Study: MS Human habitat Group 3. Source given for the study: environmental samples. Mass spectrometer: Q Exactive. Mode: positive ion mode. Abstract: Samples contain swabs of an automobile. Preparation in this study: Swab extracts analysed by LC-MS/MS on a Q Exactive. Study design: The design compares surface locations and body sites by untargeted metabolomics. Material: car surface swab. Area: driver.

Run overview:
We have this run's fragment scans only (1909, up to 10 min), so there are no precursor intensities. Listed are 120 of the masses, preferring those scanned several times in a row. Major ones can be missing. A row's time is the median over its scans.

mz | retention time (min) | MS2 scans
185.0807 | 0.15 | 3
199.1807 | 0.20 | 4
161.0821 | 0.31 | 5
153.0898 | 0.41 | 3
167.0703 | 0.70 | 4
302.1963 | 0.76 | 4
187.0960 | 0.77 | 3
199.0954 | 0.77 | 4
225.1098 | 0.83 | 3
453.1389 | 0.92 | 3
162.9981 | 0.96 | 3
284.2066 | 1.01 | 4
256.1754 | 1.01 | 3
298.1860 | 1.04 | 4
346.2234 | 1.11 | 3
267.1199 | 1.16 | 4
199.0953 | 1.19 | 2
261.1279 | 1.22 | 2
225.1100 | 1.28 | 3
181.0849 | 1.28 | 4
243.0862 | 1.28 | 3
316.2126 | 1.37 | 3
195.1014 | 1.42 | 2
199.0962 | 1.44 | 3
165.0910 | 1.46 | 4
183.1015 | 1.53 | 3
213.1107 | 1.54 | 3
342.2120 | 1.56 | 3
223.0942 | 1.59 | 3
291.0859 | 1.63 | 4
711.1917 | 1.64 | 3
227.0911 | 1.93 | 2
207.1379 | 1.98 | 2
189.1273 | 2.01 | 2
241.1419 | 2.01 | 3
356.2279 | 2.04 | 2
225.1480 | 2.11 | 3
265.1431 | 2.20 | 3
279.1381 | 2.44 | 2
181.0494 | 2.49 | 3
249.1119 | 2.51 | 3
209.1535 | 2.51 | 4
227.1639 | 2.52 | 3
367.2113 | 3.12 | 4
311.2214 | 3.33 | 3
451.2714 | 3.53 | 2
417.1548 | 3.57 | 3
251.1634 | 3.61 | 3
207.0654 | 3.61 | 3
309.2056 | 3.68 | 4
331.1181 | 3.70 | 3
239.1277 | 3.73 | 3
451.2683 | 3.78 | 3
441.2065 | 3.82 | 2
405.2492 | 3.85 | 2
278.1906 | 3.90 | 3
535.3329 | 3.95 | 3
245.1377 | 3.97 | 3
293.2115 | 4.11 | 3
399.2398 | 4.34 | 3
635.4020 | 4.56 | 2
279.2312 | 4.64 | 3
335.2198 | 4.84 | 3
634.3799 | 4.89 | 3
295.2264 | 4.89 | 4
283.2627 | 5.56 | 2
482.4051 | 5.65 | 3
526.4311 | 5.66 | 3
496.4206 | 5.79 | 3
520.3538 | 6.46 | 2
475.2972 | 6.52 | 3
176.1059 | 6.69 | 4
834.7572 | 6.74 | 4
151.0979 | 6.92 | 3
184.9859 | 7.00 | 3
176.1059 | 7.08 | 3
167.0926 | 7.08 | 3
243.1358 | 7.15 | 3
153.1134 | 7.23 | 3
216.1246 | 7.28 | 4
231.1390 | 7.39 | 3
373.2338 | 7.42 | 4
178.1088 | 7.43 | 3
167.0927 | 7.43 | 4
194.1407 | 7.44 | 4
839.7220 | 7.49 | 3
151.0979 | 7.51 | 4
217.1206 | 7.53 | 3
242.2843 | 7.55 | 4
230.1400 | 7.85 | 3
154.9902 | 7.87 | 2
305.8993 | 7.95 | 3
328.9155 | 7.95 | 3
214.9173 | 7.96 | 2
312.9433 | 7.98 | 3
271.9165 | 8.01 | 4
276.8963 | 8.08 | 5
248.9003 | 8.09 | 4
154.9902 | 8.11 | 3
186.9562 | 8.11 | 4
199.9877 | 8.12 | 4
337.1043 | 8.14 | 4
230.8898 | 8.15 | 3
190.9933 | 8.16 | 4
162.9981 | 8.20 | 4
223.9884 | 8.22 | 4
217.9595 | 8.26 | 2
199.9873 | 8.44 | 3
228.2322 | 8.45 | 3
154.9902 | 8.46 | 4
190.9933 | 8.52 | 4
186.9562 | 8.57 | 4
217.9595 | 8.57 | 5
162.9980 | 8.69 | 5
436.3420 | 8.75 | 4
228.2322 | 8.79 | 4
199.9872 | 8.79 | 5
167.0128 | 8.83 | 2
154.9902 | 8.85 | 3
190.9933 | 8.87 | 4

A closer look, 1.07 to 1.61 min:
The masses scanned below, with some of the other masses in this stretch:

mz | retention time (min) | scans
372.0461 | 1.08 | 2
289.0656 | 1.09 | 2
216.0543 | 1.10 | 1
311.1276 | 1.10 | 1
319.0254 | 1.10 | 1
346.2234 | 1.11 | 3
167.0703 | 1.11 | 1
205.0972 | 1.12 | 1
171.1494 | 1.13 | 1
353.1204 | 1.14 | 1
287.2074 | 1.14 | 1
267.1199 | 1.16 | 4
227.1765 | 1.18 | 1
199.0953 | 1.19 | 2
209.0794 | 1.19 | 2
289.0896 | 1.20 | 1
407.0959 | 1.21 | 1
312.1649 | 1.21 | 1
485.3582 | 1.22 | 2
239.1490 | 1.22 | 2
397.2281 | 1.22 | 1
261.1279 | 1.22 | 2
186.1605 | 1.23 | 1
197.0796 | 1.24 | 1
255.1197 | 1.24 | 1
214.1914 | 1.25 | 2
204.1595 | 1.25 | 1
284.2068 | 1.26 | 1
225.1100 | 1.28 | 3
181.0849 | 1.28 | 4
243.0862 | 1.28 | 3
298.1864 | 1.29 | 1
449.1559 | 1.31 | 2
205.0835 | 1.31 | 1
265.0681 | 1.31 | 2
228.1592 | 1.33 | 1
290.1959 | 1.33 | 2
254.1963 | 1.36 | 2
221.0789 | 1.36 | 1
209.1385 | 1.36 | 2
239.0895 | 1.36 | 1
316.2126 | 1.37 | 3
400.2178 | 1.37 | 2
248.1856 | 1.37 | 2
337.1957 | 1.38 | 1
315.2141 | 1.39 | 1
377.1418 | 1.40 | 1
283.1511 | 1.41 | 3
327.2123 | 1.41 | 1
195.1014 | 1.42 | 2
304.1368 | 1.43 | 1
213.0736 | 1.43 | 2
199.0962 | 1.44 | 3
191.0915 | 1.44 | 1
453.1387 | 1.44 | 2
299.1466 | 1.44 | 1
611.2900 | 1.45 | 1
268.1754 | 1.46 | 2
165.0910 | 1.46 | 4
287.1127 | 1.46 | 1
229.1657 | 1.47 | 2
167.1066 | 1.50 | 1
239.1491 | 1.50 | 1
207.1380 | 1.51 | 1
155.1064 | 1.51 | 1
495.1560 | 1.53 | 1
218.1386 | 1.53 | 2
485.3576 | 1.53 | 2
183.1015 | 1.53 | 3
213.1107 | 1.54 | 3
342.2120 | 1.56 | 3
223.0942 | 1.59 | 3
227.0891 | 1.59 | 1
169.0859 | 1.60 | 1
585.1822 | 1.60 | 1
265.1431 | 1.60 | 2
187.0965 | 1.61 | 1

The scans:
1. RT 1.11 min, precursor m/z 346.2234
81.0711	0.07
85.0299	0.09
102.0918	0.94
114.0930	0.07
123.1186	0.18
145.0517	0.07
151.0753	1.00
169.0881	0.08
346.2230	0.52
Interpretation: Ion C17H32NO6+, likely [M+H]+ of C17H31NO6; structure open. A better scan would help confirm this. Estimated probability 0.85.
Assigned peaks:
- 346.2230 = C17H32NO6+ (precursor)
- 151.0753 = C9H11O2+
- 102.0918 = C5H12NO+
Ranked candidates for C17H31NO6 [M+H]+:
- CC1(C)CC(OC(=O)CCC(=O)OCCO)CC(C)(C)N1CCO (in silico) (0.13)
- CC1(C)CC(OCCOC(=O)CCC(=O)O)CC(C)(C)N1CCO (in silico) (0.04)
- other (0.83)

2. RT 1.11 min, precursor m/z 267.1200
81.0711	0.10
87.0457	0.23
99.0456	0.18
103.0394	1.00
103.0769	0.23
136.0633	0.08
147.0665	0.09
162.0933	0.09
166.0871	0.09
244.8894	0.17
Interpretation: Low-mass fragments fit 103.0394 C4H7O3+.

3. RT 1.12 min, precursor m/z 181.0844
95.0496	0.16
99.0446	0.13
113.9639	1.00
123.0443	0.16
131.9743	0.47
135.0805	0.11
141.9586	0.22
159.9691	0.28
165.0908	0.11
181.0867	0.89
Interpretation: Low-mass fragments fit 123.0443 C7H7O2+, 99.0446 C5H7O2+.

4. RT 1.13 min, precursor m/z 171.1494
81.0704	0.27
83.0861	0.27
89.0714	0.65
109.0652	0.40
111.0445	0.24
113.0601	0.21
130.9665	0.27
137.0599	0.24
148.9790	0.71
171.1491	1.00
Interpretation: Ion formula probably C9H19N2O+. Some main peaks are unassigned, so the spectrum may be mixed.

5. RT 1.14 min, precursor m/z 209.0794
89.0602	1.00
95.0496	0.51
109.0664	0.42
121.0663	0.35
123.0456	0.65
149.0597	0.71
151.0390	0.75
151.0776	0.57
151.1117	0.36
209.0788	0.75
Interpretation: Ion formula probably C9H14NaO4+. A better scan would help confirm this. Some main peaks are unassigned, so the spectrum may be mixed.

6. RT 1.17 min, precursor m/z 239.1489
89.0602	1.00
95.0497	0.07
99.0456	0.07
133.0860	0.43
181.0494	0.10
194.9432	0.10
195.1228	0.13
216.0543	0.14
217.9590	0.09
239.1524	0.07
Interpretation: Tentatively pentaethylene glycol, OCCOCCOCCOCCOCCO or a related isomer (C10H22O6, [M+H]+). A better scan would help confirm this. Estimated probability 0.54.
Assigned peaks:
- 195.1228 = C8H19O5+ (loss of C2H4O)
- 95.0497 = C6H7O+
- 89.0602 = C4H9O2+ (loss of C6H14O4)
Ranked candidates for C10H22O6 [M+H]+:
- pentaethylene glycol, OCCOCCOCCOCCOCCO (0.39)
- other (0.61)

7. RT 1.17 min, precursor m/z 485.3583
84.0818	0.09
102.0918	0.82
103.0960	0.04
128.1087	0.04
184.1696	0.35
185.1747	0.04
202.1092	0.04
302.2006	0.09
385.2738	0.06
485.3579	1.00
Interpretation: Tentatively CC1(C)CC(OC(=O)CCC(=O)OC2CC(C)(C)N(CCO)C(C)(C)C2)CC(C)(C)N1CCO (C26H48N2O6, [M+H]+). A better scan would help confirm this. Estimated probability 0.67.
Assigned peaks:
- 485.3579 = C26H49N2O6+ (precursor)
- 385.2738 = C25H37O3+
- 184.1696 = C11H22NO+
- 102.0918 = C5H12NO+
- 84.0818 = C5H10N+
Ranked candidates for C26H48N2O6 [M+H]+:
- CC1(C)CC(OC(=O)CCC(=O)OC2CC(C)(C)N(CCO)C(C)(C)C2)CC(C)(C)N1CCO (0.67)
- CCON1C(C)(C)CC(OC(=O)CCC(=O)OC2CC(C)(C)N(OCC)C(C)(C)C2)CC1(C)C (0.04)
- other (0.29)

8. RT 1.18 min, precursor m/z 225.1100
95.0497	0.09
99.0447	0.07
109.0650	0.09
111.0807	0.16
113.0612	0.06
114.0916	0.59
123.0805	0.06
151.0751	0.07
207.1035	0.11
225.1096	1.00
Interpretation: Ion formula probably C10H18NaO4+. A better scan would help confirm this.

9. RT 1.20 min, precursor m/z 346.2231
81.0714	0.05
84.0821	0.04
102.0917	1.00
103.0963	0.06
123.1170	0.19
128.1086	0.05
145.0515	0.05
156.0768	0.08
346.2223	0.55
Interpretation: Ion formula probably C17H32NO6+. A better scan would help confirm this. Estimated probability 0.58.
Assigned peaks:
- 346.2223 = C17H32NO6+ (precursor)
- 123.1170 = C9H15+
- 102.0917 = C5H12NO+

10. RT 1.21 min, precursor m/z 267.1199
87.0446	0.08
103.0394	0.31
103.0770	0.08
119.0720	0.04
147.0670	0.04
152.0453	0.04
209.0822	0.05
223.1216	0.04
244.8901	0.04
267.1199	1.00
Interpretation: Low-mass fragments fit 152.0453 C6H6N3O2+, 103.0394 C4H7O3+, 87.0446 C4H7O2+.

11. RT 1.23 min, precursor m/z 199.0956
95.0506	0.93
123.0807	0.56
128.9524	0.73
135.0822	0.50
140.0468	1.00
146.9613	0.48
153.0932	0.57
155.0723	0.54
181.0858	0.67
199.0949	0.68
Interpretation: Neutral losses: H2O to 181.0858. Low-mass fragments fit 123.0807 C8H11O+.

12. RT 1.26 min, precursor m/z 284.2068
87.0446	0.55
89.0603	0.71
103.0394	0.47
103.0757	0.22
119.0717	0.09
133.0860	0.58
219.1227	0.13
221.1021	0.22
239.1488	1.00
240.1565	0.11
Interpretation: Ion formula probably C12H30NO6+. Estimated probability 0.63.
Assigned peaks:
- 239.1488 = C10H23O6+ (loss of C2H7N)
- 103.0757 = C5H11O2+
- 103.0394 = C4H7O3+
- 89.0603 = C4H9O2+
- 87.0446 = C4H7O2+
Ranked candidates for C12H26O6 [M+NH4]+:
- 3,6,9,12,15-Pentaoxaheptadecan-1-ol, CCOCCOCCOCCOCCOCCO (0.18)
- CCOC(COCCOCCOCCO)OCC (in silico) (0.03)
- other (0.79)

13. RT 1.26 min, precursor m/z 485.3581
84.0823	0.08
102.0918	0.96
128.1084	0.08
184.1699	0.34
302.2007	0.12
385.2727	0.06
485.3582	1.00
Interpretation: Likely CC1(C)CC(OC(=O)CCC(=O)OC2CC(C)(C)N(CCO)C(C)(C)C2)CC(C)(C)N1CCO (C26H48N2O6, [M+H]+). Estimated probability 0.71. Likely class: Piperidines.
Assigned peaks:
- 485.3582 = C26H49N2O6+ (precursor)
- 385.2727 = C25H37O3+
- 184.1699 = C11H22NO+
- 102.0918 = C5H12NO+
Ranked candidates for C26H48N2O6 [M+H]+:
- CC1(C)CC(OC(=O)CCC(=O)OC2CC(C)(C)N(CCO)C(C)(C)C2)CC(C)(C)N1CCO (0.71)
- CCON1C(C)(C)CC(OC(=O)CCC(=O)OC2CC(C)(C)N(OCC)C(C)(C)C2)CC1(C)C (0.04)
- other (0.25)

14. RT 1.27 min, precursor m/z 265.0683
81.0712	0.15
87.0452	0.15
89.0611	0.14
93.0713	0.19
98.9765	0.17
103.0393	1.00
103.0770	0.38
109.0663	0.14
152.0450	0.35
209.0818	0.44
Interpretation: Low-mass fragments fit 152.0450 C6H6N3O2+, 103.0393 C4H7O3+.

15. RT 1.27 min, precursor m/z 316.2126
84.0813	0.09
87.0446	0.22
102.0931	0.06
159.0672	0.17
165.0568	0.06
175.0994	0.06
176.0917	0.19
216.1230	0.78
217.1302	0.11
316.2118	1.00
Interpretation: Tentatively COC(=O)CCC(=O)OCCN1C(C)(C)CC(O)CC1(C)C (C16H29NO5, [M+H]+). Estimated probability 0.61.
Assigned peaks:
- 316.2118 = C16H30NO5+ (precursor)
- 216.1230 = C10H18NO4+ (loss of C6H12O)
- 176.0917 = C7H14NO4+ (loss of C9H16O)
- 87.0446 = C4H7O2+
- 84.0813 = C5H10N+
Ranked candidates for C16H29NO5 [M+H]+:
- COC(=O)CCC(=O)OCCN1C(C)(C)CC(O)CC1(C)C (0.61)
- C=C(CC(=O)OC)OOCCN1C(C)(C)CC(O)CC1(C)C (0.06)
- COC(=O)CCC(=O)OCCN1C(C)(C)CCC(O)C1(C)C (0.03)
- other (0.30)

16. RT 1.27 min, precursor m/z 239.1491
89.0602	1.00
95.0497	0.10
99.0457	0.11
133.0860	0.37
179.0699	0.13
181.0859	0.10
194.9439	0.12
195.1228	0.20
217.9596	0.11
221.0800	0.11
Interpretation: Tentatively pentaethylene glycol, OCCOCCOCCOCCOCCO or a related isomer (C10H22O6, [M+H]+). A better scan would help confirm this. Estimated probability 0.54.
Assigned peaks:
- 195.1228 = C8H19O5+ (loss of C2H4O)
- 95.0497 = C6H7O+
- 89.0602 = C4H9O2+ (loss of C6H14O4)
Ranked candidates for C10H22O6 [M+H]+:
- pentaethylene glycol, OCCOCCOCCOCCOCCO (0.38)
- other (0.62)

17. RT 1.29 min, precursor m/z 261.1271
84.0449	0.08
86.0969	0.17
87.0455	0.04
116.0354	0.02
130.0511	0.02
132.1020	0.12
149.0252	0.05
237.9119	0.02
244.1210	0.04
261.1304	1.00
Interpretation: Low-mass fragments fit 86.0969 C5H12N+, 84.0449 C4H6NO+.

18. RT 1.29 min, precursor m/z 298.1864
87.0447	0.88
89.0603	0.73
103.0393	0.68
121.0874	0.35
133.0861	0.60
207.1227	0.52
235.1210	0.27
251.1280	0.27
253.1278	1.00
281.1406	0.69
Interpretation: Ion C12H28NO7+, likely [M+NH4]+ of C12H24O7; structure open. Estimated probability 0.78.
Assigned peaks:
- 253.1278 = C10H21O7+ (loss of C2H7N)
- 207.1227 = C9H19O5+ (loss of C3H9NO2)
- 103.0393 = C4H7O3+
- 89.0603 = C4H9O2+
- 87.0447 = C4H7O2+

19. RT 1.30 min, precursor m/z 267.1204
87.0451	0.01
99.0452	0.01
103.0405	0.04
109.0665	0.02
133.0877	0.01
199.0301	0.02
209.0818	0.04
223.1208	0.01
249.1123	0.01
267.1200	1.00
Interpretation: Ion formula probably C12H20NaO5+. A better scan would help confirm this.

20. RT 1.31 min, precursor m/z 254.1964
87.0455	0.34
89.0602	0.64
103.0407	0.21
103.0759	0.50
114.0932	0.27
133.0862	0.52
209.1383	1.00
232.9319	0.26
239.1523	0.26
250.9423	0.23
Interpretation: Ion formula probably C11H28NO5+. Estimated probability 0.62.
Assigned peaks:
- 209.1383 = C9H21O5+ (loss of C2H7N)
- 103.0759 = C5H11O2+
- 89.0602 = C4H9O2+

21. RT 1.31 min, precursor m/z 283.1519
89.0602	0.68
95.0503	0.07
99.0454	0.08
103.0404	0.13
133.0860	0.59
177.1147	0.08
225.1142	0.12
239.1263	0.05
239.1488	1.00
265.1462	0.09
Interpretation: Low-mass fragments fit 89.0602 C4H9O2+.

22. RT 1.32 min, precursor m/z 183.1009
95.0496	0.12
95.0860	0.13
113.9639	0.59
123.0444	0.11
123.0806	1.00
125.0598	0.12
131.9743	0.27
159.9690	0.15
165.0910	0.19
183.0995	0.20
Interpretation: Ion C10H15O3+, likely [M+H]+ of C10H14O3; structure open. Estimated probability 0.76.
Assigned peaks:
- 165.0910 = C10H13O2+ (loss of H2O)
- 125.0598 = C7H9O2+ (loss of C3H6O)
- 123.0806 = C8H11O+ (loss of C2H4O2)
- 123.0444 = C7H7O2+ (loss of C3H8O)
- 95.0860 = C7H11+ (loss of C3H4O3)
- 95.0496 = C6H7O+ (loss of C4H8O2)

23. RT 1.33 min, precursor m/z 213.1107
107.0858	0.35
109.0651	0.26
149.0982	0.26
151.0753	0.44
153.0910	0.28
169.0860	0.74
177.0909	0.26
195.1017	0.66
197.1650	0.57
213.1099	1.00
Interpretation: Ion formula probably C9H18NaO4+. The call may need more than this one scan.

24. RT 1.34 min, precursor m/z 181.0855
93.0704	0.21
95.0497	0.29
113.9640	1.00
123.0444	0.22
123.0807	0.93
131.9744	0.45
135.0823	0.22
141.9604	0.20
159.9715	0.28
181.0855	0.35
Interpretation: Ion formula probably C10H13O3+.

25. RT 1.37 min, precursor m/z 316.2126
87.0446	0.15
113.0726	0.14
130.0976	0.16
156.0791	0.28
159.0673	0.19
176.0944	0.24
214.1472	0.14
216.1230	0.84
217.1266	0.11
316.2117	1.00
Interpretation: Ion formula probably C16H30NO5+. A better scan would help confirm this. Estimated probability 0.69.
Assigned peaks:
- 316.2117 = C16H30NO5+ (precursor)
- 216.1230 = C10H18NO4+ (loss of C6H12O)
- 159.0673 = C10H9NO+•
- 87.0446 = C4H7O2+
Ranked candidates for C16H29NO5 [M+H]+:
- COC(=O)CCC(=O)OCCN1C(C)(C)CC(O)CC1(C)C (0.26)
- other (0.74)

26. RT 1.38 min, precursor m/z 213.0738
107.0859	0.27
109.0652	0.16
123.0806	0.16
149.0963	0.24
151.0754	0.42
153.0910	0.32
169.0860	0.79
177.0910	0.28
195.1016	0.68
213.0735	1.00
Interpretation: Ion formula probably C8H14NaO5+. Another ion of the same compound would help confirm this.

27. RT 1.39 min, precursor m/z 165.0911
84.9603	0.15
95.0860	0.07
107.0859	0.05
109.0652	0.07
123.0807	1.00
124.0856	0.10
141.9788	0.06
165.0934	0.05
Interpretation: Elutes with scan 22, and together they fit one molecule, C10H14O3, as [M+H]+ there and [M+H-H2O]+ here. That would make the ion C10H13O2+.
Assigned peaks:
- 123.0807 = C8H11O+ (loss of C2H2O)
- 109.0652 = C7H9O+ (loss of C3H4O)
- 107.0859 = C8H11+ (loss of C2H2O2)
- 95.0860 = C7H11+ (loss of C3H2O2)

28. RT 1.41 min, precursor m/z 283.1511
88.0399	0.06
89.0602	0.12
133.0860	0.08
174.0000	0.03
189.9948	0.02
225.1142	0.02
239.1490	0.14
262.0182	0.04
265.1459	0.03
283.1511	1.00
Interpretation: Ion formula probably C13H24NaO5+. A better scan would help confirm this.

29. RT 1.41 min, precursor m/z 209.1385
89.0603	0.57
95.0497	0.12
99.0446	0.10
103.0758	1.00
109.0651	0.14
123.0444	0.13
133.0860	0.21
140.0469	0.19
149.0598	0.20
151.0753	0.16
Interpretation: Tentatively COCCOCCOCCOCCO (C9H20O5, [M+H]+). Estimated probability 0.54.
Assigned peaks:
- 109.0651 = C7H9O+
- 103.0758 = C5H11O2+ (loss of C4H10O3)
- 99.0446 = C5H7O2+
- 95.0497 = C6H7O+
- 89.0603 = C4H9O2+ (loss of C5H12O3)
Ranked candidates for C9H20O5 [M+H]+:
- COCCOCCOCCOCCO (0.54)
- other (0.46)

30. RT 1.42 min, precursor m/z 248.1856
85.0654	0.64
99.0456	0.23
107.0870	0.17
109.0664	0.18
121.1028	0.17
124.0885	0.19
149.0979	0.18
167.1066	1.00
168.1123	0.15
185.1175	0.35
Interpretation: Ion C12H26NO4+, likely [M+NH4]+ of C12H22O4; structure open. Estimated probability 0.84.
Assigned peaks:
- 185.1175 = C10H17O3+
- 167.1066 = C10H15O2+
- 85.0654 = C5H9O+ (loss of C7H17NO3)

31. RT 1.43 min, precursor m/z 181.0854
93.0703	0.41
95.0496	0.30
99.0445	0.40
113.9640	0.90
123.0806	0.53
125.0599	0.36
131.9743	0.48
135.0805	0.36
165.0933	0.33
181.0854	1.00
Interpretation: Ion formula probably C10H13O3+. Estimated probability 0.67.
Assigned peaks:
- 181.0854 = C10H13O3+ (precursor)
- 135.0805 = C9H11O+ (loss of CH2O2)
- 125.0599 = C7H9O2+ (loss of C3H4O)
- 123.0806 = C8H11O+ (loss of C2H2O2)
- 99.0445 = C5H7O2+ (loss of C5H6O)
- 95.0496 = C6H7O+ (loss of C4H6O2)
- 93.0703 = C7H9+ (loss of C3H4O3)

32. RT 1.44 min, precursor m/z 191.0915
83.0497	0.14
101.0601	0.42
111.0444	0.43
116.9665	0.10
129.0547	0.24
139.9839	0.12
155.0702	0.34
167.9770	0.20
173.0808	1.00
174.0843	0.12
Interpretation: Tentatively 6-(2-hydroxyethoxy)-6-oxohexanoic acid, O=C(O)CCCCC(=O)OCCO (C8H14O5, [M+H]+). Estimated probability 0.51.
Assigned peaks:
- 173.0808 = C8H13O4+ (loss of H2O)
- 155.0702 = C8H11O3+ (loss of 2 H2O)
- 129.0547 = C6H9O3+ (loss of C2H6O2)
- 111.0444 = C6H7O2+
- 101.0601 = C5H9O2+ (loss of C3H6O3)
- 83.0497 = C5H7O+ (loss of C3H8O4)
Ranked candidates for C8H14O5 [M+H]+:
- 6-(2-hydroxyethoxy)-6-oxohexanoic acid, O=C(O)CCCCC(=O)OCCO (0.51)
- 5-(2-hydroxy-1,3-dioxolan-2-yl)pentanoic acid, O=C(O)CCCCC1(O)OCCO1 (0.03)
- other (0.46)

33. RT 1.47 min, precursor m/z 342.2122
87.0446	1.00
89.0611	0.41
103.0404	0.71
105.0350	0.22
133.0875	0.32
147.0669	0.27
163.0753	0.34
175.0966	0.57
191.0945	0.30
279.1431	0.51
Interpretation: Ion formula C14H32NO8+; adduct and structure open. A better scan would help confirm this.

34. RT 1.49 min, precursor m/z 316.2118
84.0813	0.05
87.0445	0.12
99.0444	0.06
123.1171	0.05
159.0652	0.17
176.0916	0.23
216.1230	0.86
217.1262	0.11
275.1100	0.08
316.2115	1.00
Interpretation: Tentatively COC(=O)CCC(=O)OCCN1C(C)(C)CC(O)CC1(C)C (C16H29NO5, [M+H]+). Estimated probability 0.64.
Assigned peaks:
- 316.2115 = C16H30NO5+ (precursor)
- 216.1230 = C10H18NO4+ (loss of C6H12O)
- 176.0916 = C7H14NO4+ (loss of C9H16O)
- 159.0652 = C7H11O4+ (loss of C9H19NO)
- 123.1171 = C9H15+ (loss of C7H15NO5)
- 99.0444 = C5H7O2+
- 87.0445 = C4H7O2+
- 84.0813 = C5H10N+
Ranked candidates for C16H29NO5 [M+H]+:
- COC(=O)CCC(=O)OCCN1C(C)(C)CC(O)CC1(C)C (0.64)
- C=C(CC(=O)OC)OOCCN1C(C)(C)CC(O)CC1(C)C (0.06)
- COC(=O)CCC(=O)OCCN1C(C)(C)CCC(O)C1(C)C (0.03)
- other (0.27)

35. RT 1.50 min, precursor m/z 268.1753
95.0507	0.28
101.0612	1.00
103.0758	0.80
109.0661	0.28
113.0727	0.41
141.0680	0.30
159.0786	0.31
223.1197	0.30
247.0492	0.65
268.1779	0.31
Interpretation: Low-mass fragments fit 103.0758 C5H11O2+.

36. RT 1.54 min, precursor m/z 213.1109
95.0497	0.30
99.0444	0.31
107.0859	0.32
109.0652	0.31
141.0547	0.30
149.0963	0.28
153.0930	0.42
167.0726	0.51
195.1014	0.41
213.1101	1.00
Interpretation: Neutral losses: H2O to 195.1014, CH2O2 + H2O to 149.0963. Low-mass fragments fit 149.0963 C10H13O+, 109.0652 C7H9O+, 107.0859 C8H11+, 99.0444 C5H7O2+, 95.0497 C6H7O+.

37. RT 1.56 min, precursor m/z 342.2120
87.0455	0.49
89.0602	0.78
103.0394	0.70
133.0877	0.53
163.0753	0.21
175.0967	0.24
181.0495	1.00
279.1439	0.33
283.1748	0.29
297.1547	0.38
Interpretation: Ion C14H32NO8+, likely [M+NH4]+ of C14H28O8; structure open. Estimated probability 0.89.
Assigned peaks:
- 297.1547 = C12H25O8+ (loss of C2H7N)
- 283.1748 = C12H27O7+ (loss of C2H5NO)
- 279.1439 = C12H23O7+
- 181.0495 = C9H9O4+
- 175.0967 = C8H15O4+
- 163.0753 = C10H11O2+
- 103.0394 = C4H7O3+
- 89.0602 = C4H9O2+

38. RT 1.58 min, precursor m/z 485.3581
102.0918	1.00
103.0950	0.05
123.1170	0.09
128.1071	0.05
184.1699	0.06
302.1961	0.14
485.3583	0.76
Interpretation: Likely CC1(C)CC(OC(=O)CCC(=O)OC2CC(C)(C)N(CCO)C(C)(C)C2)CC(C)(C)N1CCO (C26H48N2O6, [M+H]+). Estimated probability 0.72. Likely class: Piperidines.
Assigned peaks:
- 485.3583 = C26H49N2O6+ (precursor)
- 302.1961 = C15H28NO5+ (loss of C11H21NO)
- 184.1699 = C11H22NO+
- 128.1071 = C7H14NO+
- 123.1170 = C9H15+
- 102.0918 = C5H12NO+
Ranked candidates for C26H48N2O6 [M+H]+:
- CC1(C)CC(OC(=O)CCC(=O)OC2CC(C)(C)N(CCO)C(C)(C)C2)CC(C)(C)N1CCO (0.72)
- CCON1C(C)(C)CC(OC(=O)CCC(=O)OC2CC(C)(C)N(OCC)C(C)(C)C2)CC1(C)C (0.04)
- other (0.24)

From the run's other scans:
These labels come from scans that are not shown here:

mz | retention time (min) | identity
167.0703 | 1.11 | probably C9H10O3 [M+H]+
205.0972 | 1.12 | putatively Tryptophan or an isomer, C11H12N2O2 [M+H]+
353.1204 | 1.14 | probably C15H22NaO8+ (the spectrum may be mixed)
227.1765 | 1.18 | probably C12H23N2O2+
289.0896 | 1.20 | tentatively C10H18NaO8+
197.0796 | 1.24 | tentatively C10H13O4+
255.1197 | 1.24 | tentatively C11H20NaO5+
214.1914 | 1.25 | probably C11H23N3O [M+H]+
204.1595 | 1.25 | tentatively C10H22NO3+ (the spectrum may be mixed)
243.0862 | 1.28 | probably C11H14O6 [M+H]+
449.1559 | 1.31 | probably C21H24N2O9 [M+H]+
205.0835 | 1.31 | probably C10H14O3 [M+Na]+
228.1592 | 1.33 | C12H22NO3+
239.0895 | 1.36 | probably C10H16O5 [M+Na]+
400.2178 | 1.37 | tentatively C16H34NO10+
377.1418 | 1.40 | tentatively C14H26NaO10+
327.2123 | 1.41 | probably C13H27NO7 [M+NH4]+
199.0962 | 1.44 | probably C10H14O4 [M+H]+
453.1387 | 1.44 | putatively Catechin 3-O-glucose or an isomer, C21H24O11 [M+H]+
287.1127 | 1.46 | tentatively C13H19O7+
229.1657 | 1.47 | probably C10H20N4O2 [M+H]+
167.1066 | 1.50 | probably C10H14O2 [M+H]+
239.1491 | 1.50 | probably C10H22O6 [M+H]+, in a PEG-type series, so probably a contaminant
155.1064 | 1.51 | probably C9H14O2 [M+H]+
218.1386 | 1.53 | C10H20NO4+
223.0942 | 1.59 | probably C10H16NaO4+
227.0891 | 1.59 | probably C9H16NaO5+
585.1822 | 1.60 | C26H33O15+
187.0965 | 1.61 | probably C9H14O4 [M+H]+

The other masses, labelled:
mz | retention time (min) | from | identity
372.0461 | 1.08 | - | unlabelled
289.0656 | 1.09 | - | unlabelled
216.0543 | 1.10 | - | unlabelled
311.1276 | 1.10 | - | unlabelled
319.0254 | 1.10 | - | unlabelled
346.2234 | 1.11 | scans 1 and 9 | probably C17H31NO6 [M+H]+
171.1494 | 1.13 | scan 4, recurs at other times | tentatively C9H19N2O+ (the spectrum may be mixed) (perhaps background, or a peak's tail)
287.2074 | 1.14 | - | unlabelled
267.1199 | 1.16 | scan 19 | tentatively C12H20NaO5+
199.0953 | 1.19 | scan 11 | unlabelled
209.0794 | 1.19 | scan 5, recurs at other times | tentatively C9H14NaO4+ (the spectrum may be mixed) (perhaps background, or a peak's tail)
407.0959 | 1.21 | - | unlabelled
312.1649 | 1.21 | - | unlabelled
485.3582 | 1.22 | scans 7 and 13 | likely CC1(C)CC(OC(=O)CCC(=O)OC2CC(C)(C)N(CCO)C(C)(C)C2)CC(C)(C)N1CCO, C26H48N2O6 [M+H]+, usually a lab contaminant
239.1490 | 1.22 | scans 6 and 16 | tentatively pentaethylene glycol or an isomer, C10H22O6 [M+H]+, usually a lab contaminant
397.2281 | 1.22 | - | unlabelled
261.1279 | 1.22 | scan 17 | unlabelled
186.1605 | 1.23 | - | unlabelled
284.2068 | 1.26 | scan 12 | tentatively C12H30NO6+
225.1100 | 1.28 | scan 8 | tentatively C10H18NaO4+
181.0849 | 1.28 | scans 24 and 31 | tentatively C10H13O3+
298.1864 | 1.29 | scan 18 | probably C12H24O7 [M+NH4]+
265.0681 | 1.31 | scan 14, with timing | probably [M+Na]+ of the molecule that gives 243.0862 (C11H14O6)
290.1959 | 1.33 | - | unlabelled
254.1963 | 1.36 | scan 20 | tentatively C11H28NO5+
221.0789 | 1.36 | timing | probably [M+Na]+ of the molecule that gives 199.0962 (C10H14O4)
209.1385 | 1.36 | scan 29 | tentatively COCCOCCOCCOCCO, C9H20O5 [M+H]+, usually a lab contaminant
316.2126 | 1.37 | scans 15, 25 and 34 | tentatively COC(=O)CCC(=O)OCCN1C(C)(C)CC(O)CC1(C)C, C16H29NO5 [M+H]+, usually a lab contaminant
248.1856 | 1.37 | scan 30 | probably C12H22O4 [M+NH4]+
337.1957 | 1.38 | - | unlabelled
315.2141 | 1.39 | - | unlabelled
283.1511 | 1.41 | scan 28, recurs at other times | tentatively C13H24NaO5+ (perhaps background, or a peak's tail)
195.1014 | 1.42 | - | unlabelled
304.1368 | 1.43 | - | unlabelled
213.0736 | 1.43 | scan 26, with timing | probably [M+Na]+ of the molecule that gives 191.0915 (tentatively 6-(2-hydroxyethoxy)-6-oxohexanoic acid), usually a lab contaminant
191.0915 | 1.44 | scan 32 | tentatively 6-(2-hydroxyethoxy)-6-oxohexanoic acid, C8H14O5 [M+H]+, usually a lab contaminant
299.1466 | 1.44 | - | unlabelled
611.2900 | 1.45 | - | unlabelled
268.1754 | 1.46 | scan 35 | unlabelled
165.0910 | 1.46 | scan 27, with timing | probably [M+H-H2O]+ of the molecule that gives 183.1015 (C10H14O3)
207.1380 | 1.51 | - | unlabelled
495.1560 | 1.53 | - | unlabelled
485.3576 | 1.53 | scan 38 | likely CC1(C)CC(OC(=O)CCC(=O)OC2CC(C)(C)N(CCO)C(C)(C)C2)CC(C)(C)N1CCO, C26H48N2O6 [M+H]+, usually a lab contaminant
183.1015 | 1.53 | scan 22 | probably C10H14O3 [M+H]+
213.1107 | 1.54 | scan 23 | tentatively C9H18NaO4+
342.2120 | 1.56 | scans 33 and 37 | probably C14H28O8 [M+NH4]+
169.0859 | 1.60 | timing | probably [M+H-H2O]+ of the molecule that gives 187.0965 (C9H14O4)
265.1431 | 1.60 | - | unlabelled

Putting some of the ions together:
- At 1.28 min, 2 masses probably come from one molecule, C11H14O6: 243.0862 [M+H]+ and 265.0681 [M+Na]+.
- At 1.44 min, 2 masses probably come from one molecule, C10H14O4: 199.0962 [M+H]+ and 221.0789 [M+Na]+.
- At 1.44 min, 2 masses probably come from one molecule, tentatively 6-(2-hydroxyethoxy)-6-oxohexanoic acid (C8H14O5), usually a lab contaminant: 191.0915 [M+H]+ and 213.0736 [M+Na]+.
- At 1.53 min, 2 masses probably come from one molecule, C10H14O3: 183.1015 [M+H]+ and 165.0910 [M+H-H2O]+.
- At 1.61 min, 2 masses probably come from one molecule, C9H14O4: 187.0965 [M+H]+ and 169.0859 [M+H-H2O]+.